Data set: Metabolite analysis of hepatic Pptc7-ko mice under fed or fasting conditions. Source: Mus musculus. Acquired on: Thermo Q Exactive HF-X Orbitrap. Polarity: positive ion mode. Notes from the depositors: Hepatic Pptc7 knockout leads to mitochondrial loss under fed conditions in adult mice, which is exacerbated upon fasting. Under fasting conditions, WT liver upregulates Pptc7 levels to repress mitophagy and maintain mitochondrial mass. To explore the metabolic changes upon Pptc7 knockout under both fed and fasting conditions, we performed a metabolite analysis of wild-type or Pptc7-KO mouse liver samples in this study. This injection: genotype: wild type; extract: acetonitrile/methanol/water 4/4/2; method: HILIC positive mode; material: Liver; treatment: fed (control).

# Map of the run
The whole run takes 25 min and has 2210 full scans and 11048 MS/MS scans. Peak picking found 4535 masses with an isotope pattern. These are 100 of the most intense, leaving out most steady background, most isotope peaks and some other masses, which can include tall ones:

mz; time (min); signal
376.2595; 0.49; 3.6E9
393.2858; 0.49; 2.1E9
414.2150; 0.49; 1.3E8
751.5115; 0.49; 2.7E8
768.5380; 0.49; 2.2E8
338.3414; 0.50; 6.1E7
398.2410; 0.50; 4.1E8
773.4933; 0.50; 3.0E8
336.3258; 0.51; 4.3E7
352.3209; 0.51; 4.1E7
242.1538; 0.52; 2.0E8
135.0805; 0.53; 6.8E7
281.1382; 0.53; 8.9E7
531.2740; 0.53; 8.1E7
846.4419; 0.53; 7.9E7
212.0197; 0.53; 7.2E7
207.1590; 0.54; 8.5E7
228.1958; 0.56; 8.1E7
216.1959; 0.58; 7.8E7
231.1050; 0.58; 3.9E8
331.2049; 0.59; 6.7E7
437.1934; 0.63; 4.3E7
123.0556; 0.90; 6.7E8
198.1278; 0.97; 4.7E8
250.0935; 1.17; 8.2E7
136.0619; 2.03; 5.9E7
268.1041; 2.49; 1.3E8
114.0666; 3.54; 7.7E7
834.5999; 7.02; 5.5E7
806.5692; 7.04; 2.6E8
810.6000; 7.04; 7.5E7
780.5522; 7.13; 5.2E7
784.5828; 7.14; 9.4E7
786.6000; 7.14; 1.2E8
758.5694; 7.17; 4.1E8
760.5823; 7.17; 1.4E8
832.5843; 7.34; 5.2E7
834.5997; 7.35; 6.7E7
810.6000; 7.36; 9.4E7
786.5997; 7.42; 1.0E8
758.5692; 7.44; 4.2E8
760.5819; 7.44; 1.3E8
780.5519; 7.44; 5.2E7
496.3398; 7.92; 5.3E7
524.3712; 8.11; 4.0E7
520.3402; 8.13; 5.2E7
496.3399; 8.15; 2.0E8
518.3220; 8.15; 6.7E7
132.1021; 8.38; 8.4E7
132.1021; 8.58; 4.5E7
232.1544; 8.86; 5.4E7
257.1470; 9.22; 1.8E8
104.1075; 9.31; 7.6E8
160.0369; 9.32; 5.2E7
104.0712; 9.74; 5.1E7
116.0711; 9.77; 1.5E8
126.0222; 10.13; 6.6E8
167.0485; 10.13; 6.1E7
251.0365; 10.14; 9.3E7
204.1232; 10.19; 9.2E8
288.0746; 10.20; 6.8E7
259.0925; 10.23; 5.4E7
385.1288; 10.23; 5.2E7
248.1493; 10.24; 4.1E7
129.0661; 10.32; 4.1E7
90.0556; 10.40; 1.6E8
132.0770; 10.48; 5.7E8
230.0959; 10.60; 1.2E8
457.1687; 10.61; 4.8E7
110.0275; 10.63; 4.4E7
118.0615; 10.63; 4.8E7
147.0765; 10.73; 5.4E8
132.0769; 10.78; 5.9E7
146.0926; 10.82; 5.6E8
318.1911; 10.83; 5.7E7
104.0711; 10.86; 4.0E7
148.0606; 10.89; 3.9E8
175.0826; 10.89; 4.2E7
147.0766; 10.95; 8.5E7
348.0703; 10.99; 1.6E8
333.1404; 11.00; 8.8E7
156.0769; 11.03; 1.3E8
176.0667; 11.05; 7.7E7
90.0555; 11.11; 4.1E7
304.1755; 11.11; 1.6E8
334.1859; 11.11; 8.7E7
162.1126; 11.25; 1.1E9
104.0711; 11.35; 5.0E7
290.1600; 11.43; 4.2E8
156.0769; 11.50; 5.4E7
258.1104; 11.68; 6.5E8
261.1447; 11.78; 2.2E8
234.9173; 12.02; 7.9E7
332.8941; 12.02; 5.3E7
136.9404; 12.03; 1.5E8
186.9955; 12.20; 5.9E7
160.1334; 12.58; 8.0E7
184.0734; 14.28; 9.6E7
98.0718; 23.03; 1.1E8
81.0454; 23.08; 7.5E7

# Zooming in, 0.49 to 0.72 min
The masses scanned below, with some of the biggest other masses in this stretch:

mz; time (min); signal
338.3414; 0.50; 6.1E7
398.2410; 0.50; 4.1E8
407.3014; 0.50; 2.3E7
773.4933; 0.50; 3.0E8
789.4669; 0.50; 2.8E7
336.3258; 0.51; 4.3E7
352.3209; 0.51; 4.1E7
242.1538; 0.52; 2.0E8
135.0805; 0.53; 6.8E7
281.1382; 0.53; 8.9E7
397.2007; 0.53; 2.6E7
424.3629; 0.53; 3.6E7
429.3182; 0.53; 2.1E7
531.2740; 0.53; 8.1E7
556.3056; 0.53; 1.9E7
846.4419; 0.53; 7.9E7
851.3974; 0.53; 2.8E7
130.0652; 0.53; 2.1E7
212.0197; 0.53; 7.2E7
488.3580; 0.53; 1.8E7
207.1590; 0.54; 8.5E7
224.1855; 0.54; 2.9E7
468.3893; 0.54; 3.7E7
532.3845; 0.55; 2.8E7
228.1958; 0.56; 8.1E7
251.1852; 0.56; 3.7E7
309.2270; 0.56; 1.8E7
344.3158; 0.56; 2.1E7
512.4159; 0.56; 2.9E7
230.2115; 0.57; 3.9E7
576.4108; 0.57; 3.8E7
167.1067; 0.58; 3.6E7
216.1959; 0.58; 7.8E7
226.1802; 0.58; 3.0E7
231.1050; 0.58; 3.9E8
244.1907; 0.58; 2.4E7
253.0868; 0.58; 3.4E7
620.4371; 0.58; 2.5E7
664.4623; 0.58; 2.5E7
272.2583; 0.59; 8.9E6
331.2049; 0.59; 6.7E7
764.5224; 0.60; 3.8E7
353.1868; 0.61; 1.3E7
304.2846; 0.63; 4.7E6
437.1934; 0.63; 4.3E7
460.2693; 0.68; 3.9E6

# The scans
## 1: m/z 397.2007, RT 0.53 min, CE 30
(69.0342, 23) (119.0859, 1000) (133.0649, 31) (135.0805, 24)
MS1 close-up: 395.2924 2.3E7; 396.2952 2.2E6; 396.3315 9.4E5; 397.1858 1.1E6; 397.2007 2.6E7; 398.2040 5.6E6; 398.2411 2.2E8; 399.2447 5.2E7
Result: The ion is C24H29O5+.
Peak assignments: m/z 119.0859 C9H11+

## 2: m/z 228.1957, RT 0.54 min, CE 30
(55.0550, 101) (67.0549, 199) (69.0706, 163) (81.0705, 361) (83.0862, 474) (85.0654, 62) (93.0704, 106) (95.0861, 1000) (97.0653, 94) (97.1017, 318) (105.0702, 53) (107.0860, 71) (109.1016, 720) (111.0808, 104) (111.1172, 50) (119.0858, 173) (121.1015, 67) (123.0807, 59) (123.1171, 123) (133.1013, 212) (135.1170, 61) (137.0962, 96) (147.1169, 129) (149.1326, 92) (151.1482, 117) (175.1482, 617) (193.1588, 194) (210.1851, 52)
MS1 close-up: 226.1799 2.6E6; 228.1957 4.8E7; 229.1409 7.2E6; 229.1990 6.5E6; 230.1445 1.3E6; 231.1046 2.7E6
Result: The ion is C13H26NO2+. Class: Fatty Acyls.
Peak assignments: m/z 210.1851 C13H24NO+ loss of H2O; m/z 193.1588 C13H21O+ loss of H2O + NH3; m/z 175.1482 C13H19+ loss of 2 H2O + NH3; m/z 151.1482 C11H19+ loss of C2H7NO2; m/z 149.1326 C11H17+; m/z 147.1169 C11H15+; m/z 135.1170 C10H15+; m/z 133.1013 C10H13+; m/z 123.1171 C9H15+ loss of C4H11NO2; m/z 123.0807 C8H11O+; m/z 121.1015 C9H13+; m/z 119.0858 C9H11+; m/z 111.1172 C8H15+ loss of C5H11NO2; m/z 111.0808 C7H11O+ loss of C6H15NO; m/z 109.1016 C8H13+ loss of C5H13NO2; m/z 107.0860 C8H11+; m/z 105.0702 C8H9+; m/z 97.1017 C7H13+ loss of C6H13NO2; m/z 97.0653 C6H9O+ loss of C7H17NO; m/z 95.0861 C7H11+ loss of C6H15NO2; m/z 93.0704 C7H9+; m/z 85.0654 C5H9O+ loss of C8H17NO; m/z 83.0862 C6H11+ loss of C7H15NO2; m/z 81.0705 C6H9+ loss of C7H17NO2; m/z 69.0706 C5H9+ loss of C8H17NO2; m/z 67.0549 C5H7+ loss of C8H19NO2; m/z 55.0550 C4H7+ loss of C9H19NO2

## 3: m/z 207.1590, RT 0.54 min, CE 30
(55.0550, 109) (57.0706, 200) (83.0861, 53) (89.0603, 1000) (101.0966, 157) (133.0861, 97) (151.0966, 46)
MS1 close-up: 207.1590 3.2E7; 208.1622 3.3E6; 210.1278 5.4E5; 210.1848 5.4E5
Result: Best structure, with high confidence: Triethylene glycol monobutyl ether, CCCCOCCOCCOCCO (C10H22O4, [M+H]+). Class: Organooxygen compounds.
Peak assignments: m/z 151.0966 C6H15O4+ (*OCCOCCOCCO); m/z 133.0861 C6H13O3+ (*CCOCCOCCO); m/z 101.0966 C6H13O+ (*CCOCCCC); m/z 89.0603 C4H9O2+ (*CCOCCO); m/z 83.0861 C6H11+; m/z 57.0706 C4H9+ (*CCCC); m/z 55.0550 C4H7+
Possible structures for C10H22O4 [M+H]+ (probability): 0.92 Triethylene glycol monobutyl ether, CCCCOCCOCCOCCO; 0.08 something else

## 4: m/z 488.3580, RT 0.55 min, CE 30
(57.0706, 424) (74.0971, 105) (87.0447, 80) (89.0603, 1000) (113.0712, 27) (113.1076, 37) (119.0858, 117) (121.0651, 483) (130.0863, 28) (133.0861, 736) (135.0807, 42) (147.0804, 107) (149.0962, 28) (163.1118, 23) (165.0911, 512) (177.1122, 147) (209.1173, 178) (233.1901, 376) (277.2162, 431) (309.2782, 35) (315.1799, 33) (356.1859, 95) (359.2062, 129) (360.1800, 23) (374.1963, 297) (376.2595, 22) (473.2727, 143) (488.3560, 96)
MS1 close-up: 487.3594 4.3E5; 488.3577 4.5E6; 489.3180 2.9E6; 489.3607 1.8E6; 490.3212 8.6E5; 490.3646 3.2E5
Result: Likely CC(C)(C)CC(C)(C)c1ccc(OCCOCCOCCOCCOCCOCCO)cc1 (C26H46O7, [M+NH4]+). Class: Benzene and substituted derivatives.
Peak assignments: m/z 488.3560 C26H50NO7+ (precursor); m/z 233.1901 C16H25O+ (*CCOc1ccc(C(C)(C)CC(C)(C)C)cc1); m/z 209.1173 C12H17O3+; m/z 165.0911 C10H13O2+; m/z 147.0804 C10H11O+; m/z 135.0807 C9H11O+; m/z 121.0651 C8H9O+; m/z 119.0858 C9H11+; m/z 87.0447 C4H7O2+; m/z 57.0706 C4H9+ (*C(C)(C)C)
Possible structures for C26H46O7 [M+NH4]+ (probability): 0.76 CC(C)(C)CC(C)(C)c1ccc(OCCOCCOCCOCCOCCOCCO)cc1; 0.24 something else

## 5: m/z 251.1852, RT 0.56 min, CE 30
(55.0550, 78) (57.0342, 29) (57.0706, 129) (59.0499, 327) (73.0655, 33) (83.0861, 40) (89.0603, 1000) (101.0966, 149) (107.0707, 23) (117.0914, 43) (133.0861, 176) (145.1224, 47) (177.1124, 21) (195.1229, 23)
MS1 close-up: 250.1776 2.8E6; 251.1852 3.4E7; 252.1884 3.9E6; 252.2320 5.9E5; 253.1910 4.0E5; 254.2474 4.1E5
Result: [M+H]+, C12H26O5, CCCCOCCOCCOCCOCCO, Tetraethyleneglycol monobutyl ether [level 2].
Peak assignments: m/z 195.1229 C8H19O5+ (*OCCOCCOCCOCCO); m/z 177.1124 C8H17O4+ (*CCOCCOCCOCCO); m/z 145.1224 C8H17O2+ (*CCOCCOCCCC); m/z 133.0861 C6H13O3+ (*CCOCCOCCO); m/z 117.0914 C6H13O2+ (*OCCOCCCC); m/z 107.0707 C4H11O3+ (*OCCOCCO); m/z 101.0966 C6H13O+ (*CCOCCCC); m/z 89.0603 C4H9O2+ (*CCOCCO); m/z 83.0861 C6H11+; m/z 73.0655 C4H9O+ (*OCCCC); m/z 59.0499 C3H7O+ loss of C9H20O4; m/z 57.0706 C4H9+ (*CCCC); m/z 55.0550 C4H7+

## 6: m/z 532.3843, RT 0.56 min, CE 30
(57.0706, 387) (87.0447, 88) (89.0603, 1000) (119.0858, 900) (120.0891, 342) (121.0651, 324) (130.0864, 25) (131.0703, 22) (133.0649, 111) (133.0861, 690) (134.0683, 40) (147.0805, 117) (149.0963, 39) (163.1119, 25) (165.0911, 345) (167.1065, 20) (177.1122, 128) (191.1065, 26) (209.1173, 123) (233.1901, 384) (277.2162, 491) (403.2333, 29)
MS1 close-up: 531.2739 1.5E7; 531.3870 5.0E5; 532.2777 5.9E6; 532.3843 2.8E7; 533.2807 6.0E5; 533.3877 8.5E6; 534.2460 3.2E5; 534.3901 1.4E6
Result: Likely CC(C)(C)CC(C)(C)c1ccc(OCCOCCOCCOCCOCCOCCOCCO)cc1 (C28H50O8, [M+NH4]+). Class: Benzene and substituted derivatives.
Peak assignments: m/z 277.2162 C18H29O2+ (*CCOCCOc1ccc(C(C)(C)CC(C)(C)C)cc1); m/z 233.1901 C16H25O+ (*CCOc1ccc(C(C)(C)CC(C)(C)C)cc1); m/z 209.1173 C12H17O3+; m/z 165.0911 C10H13O2+; m/z 147.0805 C10H11O+; m/z 133.0649 C9H9O+; m/z 121.0651 C8H9O+; m/z 119.0858 C9H11+; m/z 87.0447 C4H7O2+; m/z 57.0706 C4H9+ (*C(C)(C)C)
Possible structures for C28H50O8 [M+NH4]+ (probability): 0.76 CC(C)(C)CC(C)(C)c1ccc(OCCOCCOCCOCCOCCOCCOCCO)cc1; 0.24 something else

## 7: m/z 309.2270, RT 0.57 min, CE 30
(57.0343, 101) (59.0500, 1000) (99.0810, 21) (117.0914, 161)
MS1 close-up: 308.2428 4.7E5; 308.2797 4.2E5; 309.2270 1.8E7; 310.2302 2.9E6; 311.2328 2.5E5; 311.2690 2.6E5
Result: Ion C15H33O6+, likely [M+H]+ of C15H32O6; structure open. Class: Organooxygen compounds.
Peak assignments: m/z 117.0914 C6H13O2+ loss of C9H20O4; m/z 59.0500 C3H7O+; m/z 57.0343 C3H5O+
Possible structures for C15H32O6 [M+H]+ (probability): 0.28 PPG (5), CC(O)COC(C)COC(C)COC(C)COC(C)CO; 0.08 CC(O)COCC(C)OC(C)COCC(C)OC(C)CO; 0.04 CC(O)COC(C)COCC(C)OCC(C)OCC(C)O; 0.03 OCCCOCCCOCCCOCCCOCCCO; 0.57 something else

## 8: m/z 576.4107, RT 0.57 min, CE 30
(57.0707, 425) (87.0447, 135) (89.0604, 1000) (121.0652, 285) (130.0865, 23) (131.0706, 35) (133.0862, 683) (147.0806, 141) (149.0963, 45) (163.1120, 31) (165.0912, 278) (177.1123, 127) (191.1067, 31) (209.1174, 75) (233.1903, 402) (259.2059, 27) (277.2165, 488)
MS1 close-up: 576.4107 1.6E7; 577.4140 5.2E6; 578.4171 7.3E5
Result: Tentatively Anapoe-X-114, CC(C)(C)CC(C)(C)c1ccc(OCCOCCOCCOCCOCCOCCOCCOCCO)cc1 (C30H54O9, [M+NH4]+).
Peak assignments: m/z 277.2165 C18H29O2+; m/z 233.1903 C16H25O+; m/z 209.1174 C12H17O3+; m/z 177.1123 C8H17O4+; m/z 165.0912 C10H13O2+; m/z 149.0963 C10H13O+; m/z 147.0806 C10H11O+; m/z 133.0862 C6H13O3+; m/z 121.0652 C8H9O+; m/z 89.0604 C4H9O2+; m/z 87.0447 C4H7O2+; m/z 57.0707 C4H9+
Possible structures for C30H54O9 [M+NH4]+ (probability): 0.53 Anapoe-X-114, CC(C)(C)CC(C)(C)c1ccc(OCCOCCOCCOCCOCCOCCOCCOCCO)cc1; 0.11 CCCCCCCCc1ccc(OCCOCCOCCOCCOCCOCCOCCOCCO)cc1; 0.36 something else

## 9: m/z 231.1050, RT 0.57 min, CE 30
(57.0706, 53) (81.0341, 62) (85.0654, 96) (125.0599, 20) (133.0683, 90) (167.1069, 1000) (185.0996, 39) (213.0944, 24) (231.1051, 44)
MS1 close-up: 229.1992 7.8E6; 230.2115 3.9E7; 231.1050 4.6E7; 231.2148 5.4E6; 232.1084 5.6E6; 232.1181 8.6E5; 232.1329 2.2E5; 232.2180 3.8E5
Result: Best ion formula, uncertain: C11H19O3S+.
Peak assignments: m/z 231.1051 C11H19O3S+ (precursor); m/z 167.1069 C10H15O2+ loss of CH4OS; m/z 133.0683 C6H13OS+ loss of C5H6O2; m/z 85.0654 C5H9O+ loss of C6H10O2S; m/z 81.0341 C5H5O+ loss of C6H14O2S; m/z 57.0706 C4H9+ loss of C7H10O3S

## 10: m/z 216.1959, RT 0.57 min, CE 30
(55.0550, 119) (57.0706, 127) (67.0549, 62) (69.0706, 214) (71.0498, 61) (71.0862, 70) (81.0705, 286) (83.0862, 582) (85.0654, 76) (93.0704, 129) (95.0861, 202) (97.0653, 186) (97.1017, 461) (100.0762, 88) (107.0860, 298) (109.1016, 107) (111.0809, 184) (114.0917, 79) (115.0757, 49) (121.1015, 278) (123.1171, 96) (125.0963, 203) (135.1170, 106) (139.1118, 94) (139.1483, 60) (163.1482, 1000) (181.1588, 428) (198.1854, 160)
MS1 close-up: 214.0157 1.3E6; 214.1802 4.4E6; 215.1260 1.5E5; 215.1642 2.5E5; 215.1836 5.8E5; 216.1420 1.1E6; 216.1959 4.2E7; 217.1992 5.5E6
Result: The ion is C12H26NO2+. Class: Fatty Acyls.
Peak assignments: m/z 198.1854 C12H24NO+ loss of H2O; m/z 181.1588 C12H21O+ loss of H2O + NH3; m/z 163.1482 C12H19+ loss of 2 H2O + NH3; m/z 139.1483 C10H19+ loss of C2H7NO2; m/z 139.1118 C9H15O+; m/z 135.1170 C10H15+; m/z 123.1171 C9H15+; m/z 121.1015 C9H13+; m/z 115.0757 C6H11O2+ loss of C6H15N; m/z 114.0917 C6H12NO+ loss of C6H14O; m/z 111.0809 C7H11O+; m/z 109.1016 C8H13+; m/z 107.0860 C8H11+; m/z 100.0762 C5H10NO+ loss of C7H16O; m/z 97.1017 C7H13+ loss of C5H13NO2; m/z 97.0653 C6H9O+; m/z 95.0861 C7H11+; m/z 93.0704 C7H9+; m/z 85.0654 C5H9O+ loss of C7H17NO; m/z 83.0862 C6H11+ loss of C6H15NO2; m/z 81.0705 C6H9+; m/z 71.0862 C5H11+ loss of C7H15NO2; m/z 71.0498 C4H7O+ loss of C8H19NO; m/z 69.0706 C5H9+ loss of C7H17NO2; m/z 67.0549 C5H7+; m/z 57.0706 C4H9+ loss of C8H17NO2; m/z 55.0550 C4H7+ loss of C8H19NO2

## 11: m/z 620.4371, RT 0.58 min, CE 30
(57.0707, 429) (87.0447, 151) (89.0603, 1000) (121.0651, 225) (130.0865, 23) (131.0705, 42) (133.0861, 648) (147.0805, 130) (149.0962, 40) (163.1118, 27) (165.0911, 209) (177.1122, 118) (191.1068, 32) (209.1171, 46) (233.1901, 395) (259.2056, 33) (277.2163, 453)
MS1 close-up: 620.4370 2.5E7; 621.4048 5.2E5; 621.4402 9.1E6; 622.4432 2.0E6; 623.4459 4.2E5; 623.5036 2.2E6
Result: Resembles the [M+NH4]+ spectrum of Nonoxynol-9 (CCCCCCCCCc1ccc(OCCOCCOCCOCCOCCOCCOCCOCCOCCO)cc1, m/z 634.4525); the precursor differs by -CH2. Formula C32H58O10, [M+NH4]+. Suggests one CH2 fewer (demethylated form or lower homolog). The formula is firmer than the structure.
Peak assignments: m/z 277.2163 C18H29O2+; m/z 259.2056 C18H27O+; m/z 233.1901 C16H25O+; m/z 209.1171 C12H17O3+; m/z 191.1068 C12H15O2+; m/z 177.1122 C8H17O4+; m/z 165.0911 C10H13O2+; m/z 163.1118 C11H15O+; m/z 149.0962 C10H13O+; m/z 147.0805 C10H11O+; m/z 133.0861 C6H13O3+; m/z 131.0705 C6H11O3+; m/z 121.0651 C8H9O+; m/z 89.0603 C4H9O2+; m/z 87.0447 C4H7O2+; m/z 57.0707 C4H9+

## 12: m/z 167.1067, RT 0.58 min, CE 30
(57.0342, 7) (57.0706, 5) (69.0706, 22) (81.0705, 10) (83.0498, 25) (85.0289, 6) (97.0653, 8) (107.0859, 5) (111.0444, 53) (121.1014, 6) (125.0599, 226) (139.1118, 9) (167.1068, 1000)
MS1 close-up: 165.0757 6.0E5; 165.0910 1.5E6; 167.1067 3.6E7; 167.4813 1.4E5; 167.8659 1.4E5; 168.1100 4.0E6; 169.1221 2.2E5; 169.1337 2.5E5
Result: Elutes with scan 9, which has this ion among its fragments, so it may be a piece broken off in the ion source. From this scan alone: The ion is C10H15O2+.
Peak assignments: m/z 167.1068 C10H15O2+ (precursor); m/z 139.1118 C9H15O+ loss of CO; m/z 125.0599 C7H9O2+ loss of C3H6; m/z 111.0444 C6H7O2+ loss of C4H8; m/z 83.0498 C5H7O+ loss of C5H8O; m/z 81.0705 C6H9+ loss of C4H6O2; m/z 69.0706 C5H9+ loss of C5H6O2

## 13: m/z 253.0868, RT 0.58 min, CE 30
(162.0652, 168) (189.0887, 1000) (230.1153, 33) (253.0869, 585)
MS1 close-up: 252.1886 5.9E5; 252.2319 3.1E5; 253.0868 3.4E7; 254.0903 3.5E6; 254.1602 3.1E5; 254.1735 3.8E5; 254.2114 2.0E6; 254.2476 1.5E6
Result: Ion C11H18NaO3S+, likely [M+Na]+ of C11H18O3S; structure open. Another ion of the same compound would help confirm this.
Peak assignments: m/z 253.0869 C11H18NaO3S+ (precursor); m/z 189.0887 C10H14NaO2+ loss of CH4OS

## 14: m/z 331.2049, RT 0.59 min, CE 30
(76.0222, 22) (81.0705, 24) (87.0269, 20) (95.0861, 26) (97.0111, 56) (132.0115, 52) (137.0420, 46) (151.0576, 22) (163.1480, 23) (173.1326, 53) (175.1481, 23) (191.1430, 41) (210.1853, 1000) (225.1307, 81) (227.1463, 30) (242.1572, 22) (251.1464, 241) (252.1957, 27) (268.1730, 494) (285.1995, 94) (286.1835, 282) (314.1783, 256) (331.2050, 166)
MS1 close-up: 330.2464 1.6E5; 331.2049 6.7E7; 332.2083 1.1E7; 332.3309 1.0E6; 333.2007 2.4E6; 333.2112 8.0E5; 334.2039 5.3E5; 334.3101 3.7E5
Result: The ion is C16H31N2O3S+. Class: Carboxylic acids and derivatives.
Peak assignments: m/z 331.2050 C16H31N2O3S+ (precursor); m/z 314.1783 C16H28NO3S+ loss of NH3; m/z 286.1835 C15H28NO2S+ loss of CH3NO; m/z 285.1995 C15H29N2OS+ loss of CH2O2; m/z 268.1730 C15H26NOS+ loss of CH5NO2; m/z 251.1464 C15H23OS+; m/z 225.1307 C13H21OS+ loss of C3H10N2O2; m/z 210.1853 C13H24NO+ loss of C3H7NO2S; m/z 191.1430 C13H19O+; m/z 173.1326 C13H17+; m/z 137.0420 C8H9S+; m/z 132.0115 C4H6NO2S+ loss of C12H25NO; m/z 97.0111 C5H5S+

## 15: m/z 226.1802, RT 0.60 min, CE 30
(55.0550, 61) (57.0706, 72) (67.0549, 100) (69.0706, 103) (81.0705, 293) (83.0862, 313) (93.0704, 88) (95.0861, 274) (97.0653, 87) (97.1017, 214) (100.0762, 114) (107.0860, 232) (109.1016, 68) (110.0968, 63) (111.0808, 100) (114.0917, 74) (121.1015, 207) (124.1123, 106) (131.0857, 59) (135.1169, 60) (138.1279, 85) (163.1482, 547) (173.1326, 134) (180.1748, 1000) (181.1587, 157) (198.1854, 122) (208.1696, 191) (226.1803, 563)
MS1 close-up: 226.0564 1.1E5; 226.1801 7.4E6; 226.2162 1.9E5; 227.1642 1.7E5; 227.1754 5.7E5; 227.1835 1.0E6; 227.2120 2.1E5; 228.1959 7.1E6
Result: The ion is C13H24NO2+.
Peak assignments: m/z 226.1803 C13H24NO2+ (precursor); m/z 208.1696 C13H22NO+ loss of H2O; m/z 198.1854 C12H24NO+ loss of CO; m/z 181.1587 C12H21O+ loss of CH3NO; m/z 180.1748 C12H22N+ loss of CH2O2; m/z 173.1326 C13H17+ loss of 2 H2O + NH3; m/z 163.1482 C12H19+ loss of CH5NO2; m/z 138.1279 C9H16N+ loss of C4H8O2; m/z 135.1169 C10H15+ loss of C3H9NO2; m/z 131.0857 C10H11+; m/z 124.1123 C8H14N+ loss of C5H10O2; m/z 121.1015 C9H13+ loss of C4H11NO2; m/z 114.0917 C6H12NO+ loss of C7H12O; m/z 111.0808 C7H11O+ loss of C6H13NO; m/z 110.0968 C7H12N+ loss of C6H12O2; m/z 109.1016 C8H13+ loss of C5H11NO2; m/z 107.0860 C8H11+ loss of C5H13NO2; m/z 100.0762 C5H10NO+ loss of C8H14O; m/z 97.1017 C7H13+ loss of C6H11NO2; m/z 97.0653 C6H9O+ loss of C7H15NO; m/z 95.0861 C7H11+ loss of C6H13NO2; m/z 93.0704 C7H9+ loss of C6H15NO2; m/z 83.0862 C6H11+ loss of C7H13NO2; m/z 81.0705 C6H9+ loss of C7H15NO2; m/z 69.0706 C5H9+ loss of C8H15NO2; m/z 67.0549 C5H7+ loss of C8H17NO2; m/z 57.0706 C4H9+ loss of C9H15NO2; m/z 55.0550 C4H7+ loss of C9H17NO2

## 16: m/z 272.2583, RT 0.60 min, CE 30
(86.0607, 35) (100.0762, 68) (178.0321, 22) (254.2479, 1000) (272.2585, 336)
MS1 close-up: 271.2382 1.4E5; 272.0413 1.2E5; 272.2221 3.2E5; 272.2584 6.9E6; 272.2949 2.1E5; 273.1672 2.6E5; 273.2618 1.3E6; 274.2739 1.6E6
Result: Ion C16H34NO2+, likely [M+H]+ of C16H33NO2; structure open.
Peak assignments: m/z 272.2585 C16H34NO2+ (precursor); m/z 254.2479 C16H32NO+ loss of H2O; m/z 100.0762 C5H10NO+ loss of C11H24O
Possible structures for C16H33NO2 [M+H]+ (probability): 0.11 CCCCCCCCCCCCN1CCOC(O)C1 (in silico); 0.89 something else

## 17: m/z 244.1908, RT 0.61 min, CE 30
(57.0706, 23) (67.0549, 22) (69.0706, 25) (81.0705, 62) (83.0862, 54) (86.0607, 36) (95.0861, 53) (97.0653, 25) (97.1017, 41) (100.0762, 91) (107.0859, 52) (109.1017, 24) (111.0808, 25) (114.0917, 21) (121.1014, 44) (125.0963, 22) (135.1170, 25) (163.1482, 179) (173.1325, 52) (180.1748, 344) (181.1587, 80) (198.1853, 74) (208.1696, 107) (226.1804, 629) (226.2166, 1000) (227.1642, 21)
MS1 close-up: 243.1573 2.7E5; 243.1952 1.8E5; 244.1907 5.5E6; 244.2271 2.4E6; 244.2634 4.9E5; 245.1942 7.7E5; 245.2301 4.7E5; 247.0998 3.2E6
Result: Ion C13H26NO3+, likely [M+H]+ of C13H25NO3; structure open.
Peak assignments: m/z 226.1804 C13H24NO2+ loss of H2O; m/z 208.1696 C13H22NO+ loss of 2 H2O; m/z 198.1853 C12H24NO+ loss of CH2O2; m/z 181.1587 C12H21O+ loss of CH5NO2; m/z 180.1748 C12H22N+ loss of CH2O2 + H2O; m/z 173.1325 C13H17+; m/z 163.1482 C12H19+; m/z 121.1014 C9H13+; m/z 107.0859 C8H11+; m/z 100.0762 C5H10NO+ loss of C8H16O2; m/z 97.1017 C7H13+ loss of C6H13NO3; m/z 95.0861 C7H11+ loss of C6H15NO3; m/z 83.0862 C6H11+ loss of C7H15NO3; m/z 81.0705 C6H9+ loss of C7H17NO3
Possible structures for C13H25NO3 [M+H]+ (probability): 0.09 13-amino-13-oxotridecanoic acid, NC(=O)CCCCCCCCCCCC(=O)O (in silico); 0.05 N-Undecanoylglycine, CCCCCCCCCCC(=O)NCC(=O)O; 0.86 something else

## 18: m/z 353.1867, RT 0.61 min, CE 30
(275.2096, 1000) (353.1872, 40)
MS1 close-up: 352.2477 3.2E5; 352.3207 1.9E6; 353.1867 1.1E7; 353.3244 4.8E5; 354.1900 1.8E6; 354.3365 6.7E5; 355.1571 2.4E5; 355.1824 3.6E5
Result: The ion is C16H30N2NaO3S+. Class: Carboxylic acids and derivatives. Another ion of the same compound would help confirm this.
Peak assignments: m/z 353.1872 C16H30N2NaO3S+ (precursor); m/z 275.2096 C15H28N2NaO+ loss of CH2O2S

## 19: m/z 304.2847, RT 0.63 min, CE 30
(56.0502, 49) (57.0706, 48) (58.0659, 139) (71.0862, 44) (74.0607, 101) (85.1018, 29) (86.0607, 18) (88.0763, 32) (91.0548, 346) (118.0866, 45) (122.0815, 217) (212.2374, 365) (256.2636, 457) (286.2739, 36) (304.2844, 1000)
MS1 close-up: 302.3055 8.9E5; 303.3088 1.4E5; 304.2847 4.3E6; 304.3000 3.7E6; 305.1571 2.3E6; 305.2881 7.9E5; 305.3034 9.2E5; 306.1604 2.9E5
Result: The ion is C17H38NO3+. Class: Organonitrogen compounds.
Peak assignments: m/z 304.2844 C17H38NO3+ (precursor); m/z 256.2636 C16H34NO+ loss of CH4O2; m/z 212.2374 C14H30N+ loss of C3H8O3; m/z 122.0815 C4H12NO3+ loss of C13H26; m/z 118.0866 C5H12NO2+ loss of C12H26O; m/z 91.0548 C7H7+; m/z 88.0763 C4H10NO+; m/z 85.1018 C6H13+; m/z 74.0607 C3H8NO+; m/z 71.0862 C5H11+; m/z 58.0659 C3H8N+; m/z 57.0706 C4H9+; m/z 56.0502 C3H6N+

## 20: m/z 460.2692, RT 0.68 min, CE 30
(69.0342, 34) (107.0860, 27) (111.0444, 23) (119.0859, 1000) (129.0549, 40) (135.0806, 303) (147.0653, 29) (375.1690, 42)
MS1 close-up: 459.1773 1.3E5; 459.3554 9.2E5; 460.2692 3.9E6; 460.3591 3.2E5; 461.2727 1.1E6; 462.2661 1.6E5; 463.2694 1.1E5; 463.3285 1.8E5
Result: The ion is best explained as C26H38NO6+.
Peak assignments: m/z 135.0806 C9H11O+; m/z 129.0549 C6H9O3+; m/z 119.0859 C9H11+

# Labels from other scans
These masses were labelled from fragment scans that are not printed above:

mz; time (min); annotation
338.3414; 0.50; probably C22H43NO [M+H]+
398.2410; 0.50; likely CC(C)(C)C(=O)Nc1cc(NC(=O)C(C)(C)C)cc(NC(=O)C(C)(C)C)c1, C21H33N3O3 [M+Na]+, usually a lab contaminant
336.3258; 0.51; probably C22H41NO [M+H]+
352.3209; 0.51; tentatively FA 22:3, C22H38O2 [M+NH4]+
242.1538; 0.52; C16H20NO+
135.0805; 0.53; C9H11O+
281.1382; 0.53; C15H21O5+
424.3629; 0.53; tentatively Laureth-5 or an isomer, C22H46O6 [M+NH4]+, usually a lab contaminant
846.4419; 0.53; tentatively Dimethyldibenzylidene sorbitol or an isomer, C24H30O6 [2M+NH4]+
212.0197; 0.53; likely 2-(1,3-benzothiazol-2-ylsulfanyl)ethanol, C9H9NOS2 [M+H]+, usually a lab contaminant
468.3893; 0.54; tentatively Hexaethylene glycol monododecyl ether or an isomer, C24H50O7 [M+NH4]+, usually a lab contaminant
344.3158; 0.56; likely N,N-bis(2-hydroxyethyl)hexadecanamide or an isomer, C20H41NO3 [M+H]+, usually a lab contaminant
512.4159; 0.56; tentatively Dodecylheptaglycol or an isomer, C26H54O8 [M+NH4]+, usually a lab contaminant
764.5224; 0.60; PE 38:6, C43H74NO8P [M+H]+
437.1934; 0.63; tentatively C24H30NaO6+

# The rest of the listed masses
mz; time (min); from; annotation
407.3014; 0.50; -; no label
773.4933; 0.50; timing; probably [2M+Na]+ of the molecule that gives 398.2410 (C21H33N3O3), usually a lab contaminant
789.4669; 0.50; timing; probably [2M+K]+ of the molecule that gives 398.2410 (C21H33N3O3), usually a lab contaminant
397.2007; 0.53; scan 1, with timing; probably [M+H-H2O]+ of the molecule that gives 846.4419 (tentatively Dimethyldibenzylidene sorbitol or an isomer)
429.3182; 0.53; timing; probably [M+Na]+ of the molecule that gives 424.3629 (tentatively Laureth-5 or an isomer), usually a lab contaminant
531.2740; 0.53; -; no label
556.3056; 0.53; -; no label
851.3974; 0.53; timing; probably [2M+Na]+ of the molecule that gives 846.4419 (tentatively Dimethyldibenzylidene sorbitol or an isomer)
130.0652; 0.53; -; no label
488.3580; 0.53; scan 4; likely CC(C)(C)CC(C)(C)c1ccc(OCCOCCOCCOCCOCCOCCO)cc1, C26H46O7 [M+NH4]+, usually a lab contaminant
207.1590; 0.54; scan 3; Triethylene glycol monobutyl ether, C10H22O4 [M+H]+, usually a lab contaminant
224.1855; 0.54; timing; probably [M+NH4]+ of the molecule that gives 207.1590 (Triethylene glycol monobutyl ether), usually a lab contaminant
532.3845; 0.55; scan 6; likely CC(C)(C)CC(C)(C)c1ccc(OCCOCCOCCOCCOCCOCCOCCO)cc1, C28H50O8 [M+NH4]+, usually a lab contaminant
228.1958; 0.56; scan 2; C13H26NO2+
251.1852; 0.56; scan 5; putatively Tetraethyleneglycol monobutyl ether, C12H26O5 [M+H]+, usually a lab contaminant
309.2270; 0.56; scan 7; probably C15H32O6 [M+H]+
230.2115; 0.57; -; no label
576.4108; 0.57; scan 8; tentatively Anapoe-X-114, C30H54O9 [M+NH4]+, usually a lab contaminant
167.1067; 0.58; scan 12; C10H15O2+
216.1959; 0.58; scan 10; C12H26NO2+
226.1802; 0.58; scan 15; C13H24NO2+
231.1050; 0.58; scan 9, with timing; probably [M+H]+ of the molecule that gives 253.0868 (C11H18O3S)
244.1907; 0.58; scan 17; probably C13H25NO3 [M+H]+
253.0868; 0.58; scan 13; probably C11H18O3S [M+Na]+
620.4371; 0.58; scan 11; probably C32H58O10 [M+NH4]+, in a PEG-type series, so probably a contaminant
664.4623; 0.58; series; probably a PEG-type polymer or detergent, in a series 44.026 Da apart in neutral mass
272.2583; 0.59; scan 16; probably C16H33NO2 [M+H]+
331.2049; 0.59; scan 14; C16H31N2O3S+
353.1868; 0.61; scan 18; probably C16H30N2NaO3S+
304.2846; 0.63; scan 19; C17H38NO3+
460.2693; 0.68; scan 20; C26H38NO6+

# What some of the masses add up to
- At 0.50 min, 3 masses probably come from one molecule, likely CC(C)(C)C(=O)Nc1cc(NC(=O)C(C)(C)C)cc(NC(=O)C(C)(C)C)c1 (C21H33N3O3), usually a lab contaminant: 398.2410 [M+Na]+, 773.4933 [2M+Na]+ and 789.4669 [2M+K]+.
- At 0.53 min, 2 masses probably come from one molecule, tentatively Laureth-5 or an isomer (C22H46O6), usually a lab contaminant: 424.3629 [M+NH4]+ and 429.3182 [M+Na]+.
- At 0.53 min, 3 masses probably come from one molecule, tentatively Dimethyldibenzylidene sorbitol or an isomer (C24H30O6): 846.4419 [2M+NH4]+, 397.2007 [M+H-H2O]+ and 851.3974 [2M+Na]+.
- At 0.54 min, 2 masses probably come from one molecule, Triethylene glycol monobutyl ether (C10H22O4), usually a lab contaminant: 207.1590 [M+H]+ and 224.1855 [M+NH4]+.
- At 0.58 min, 2 masses probably come from one molecule, C11H18O3S: 253.0868 [M+Na]+ and 231.1050 [M+H]+.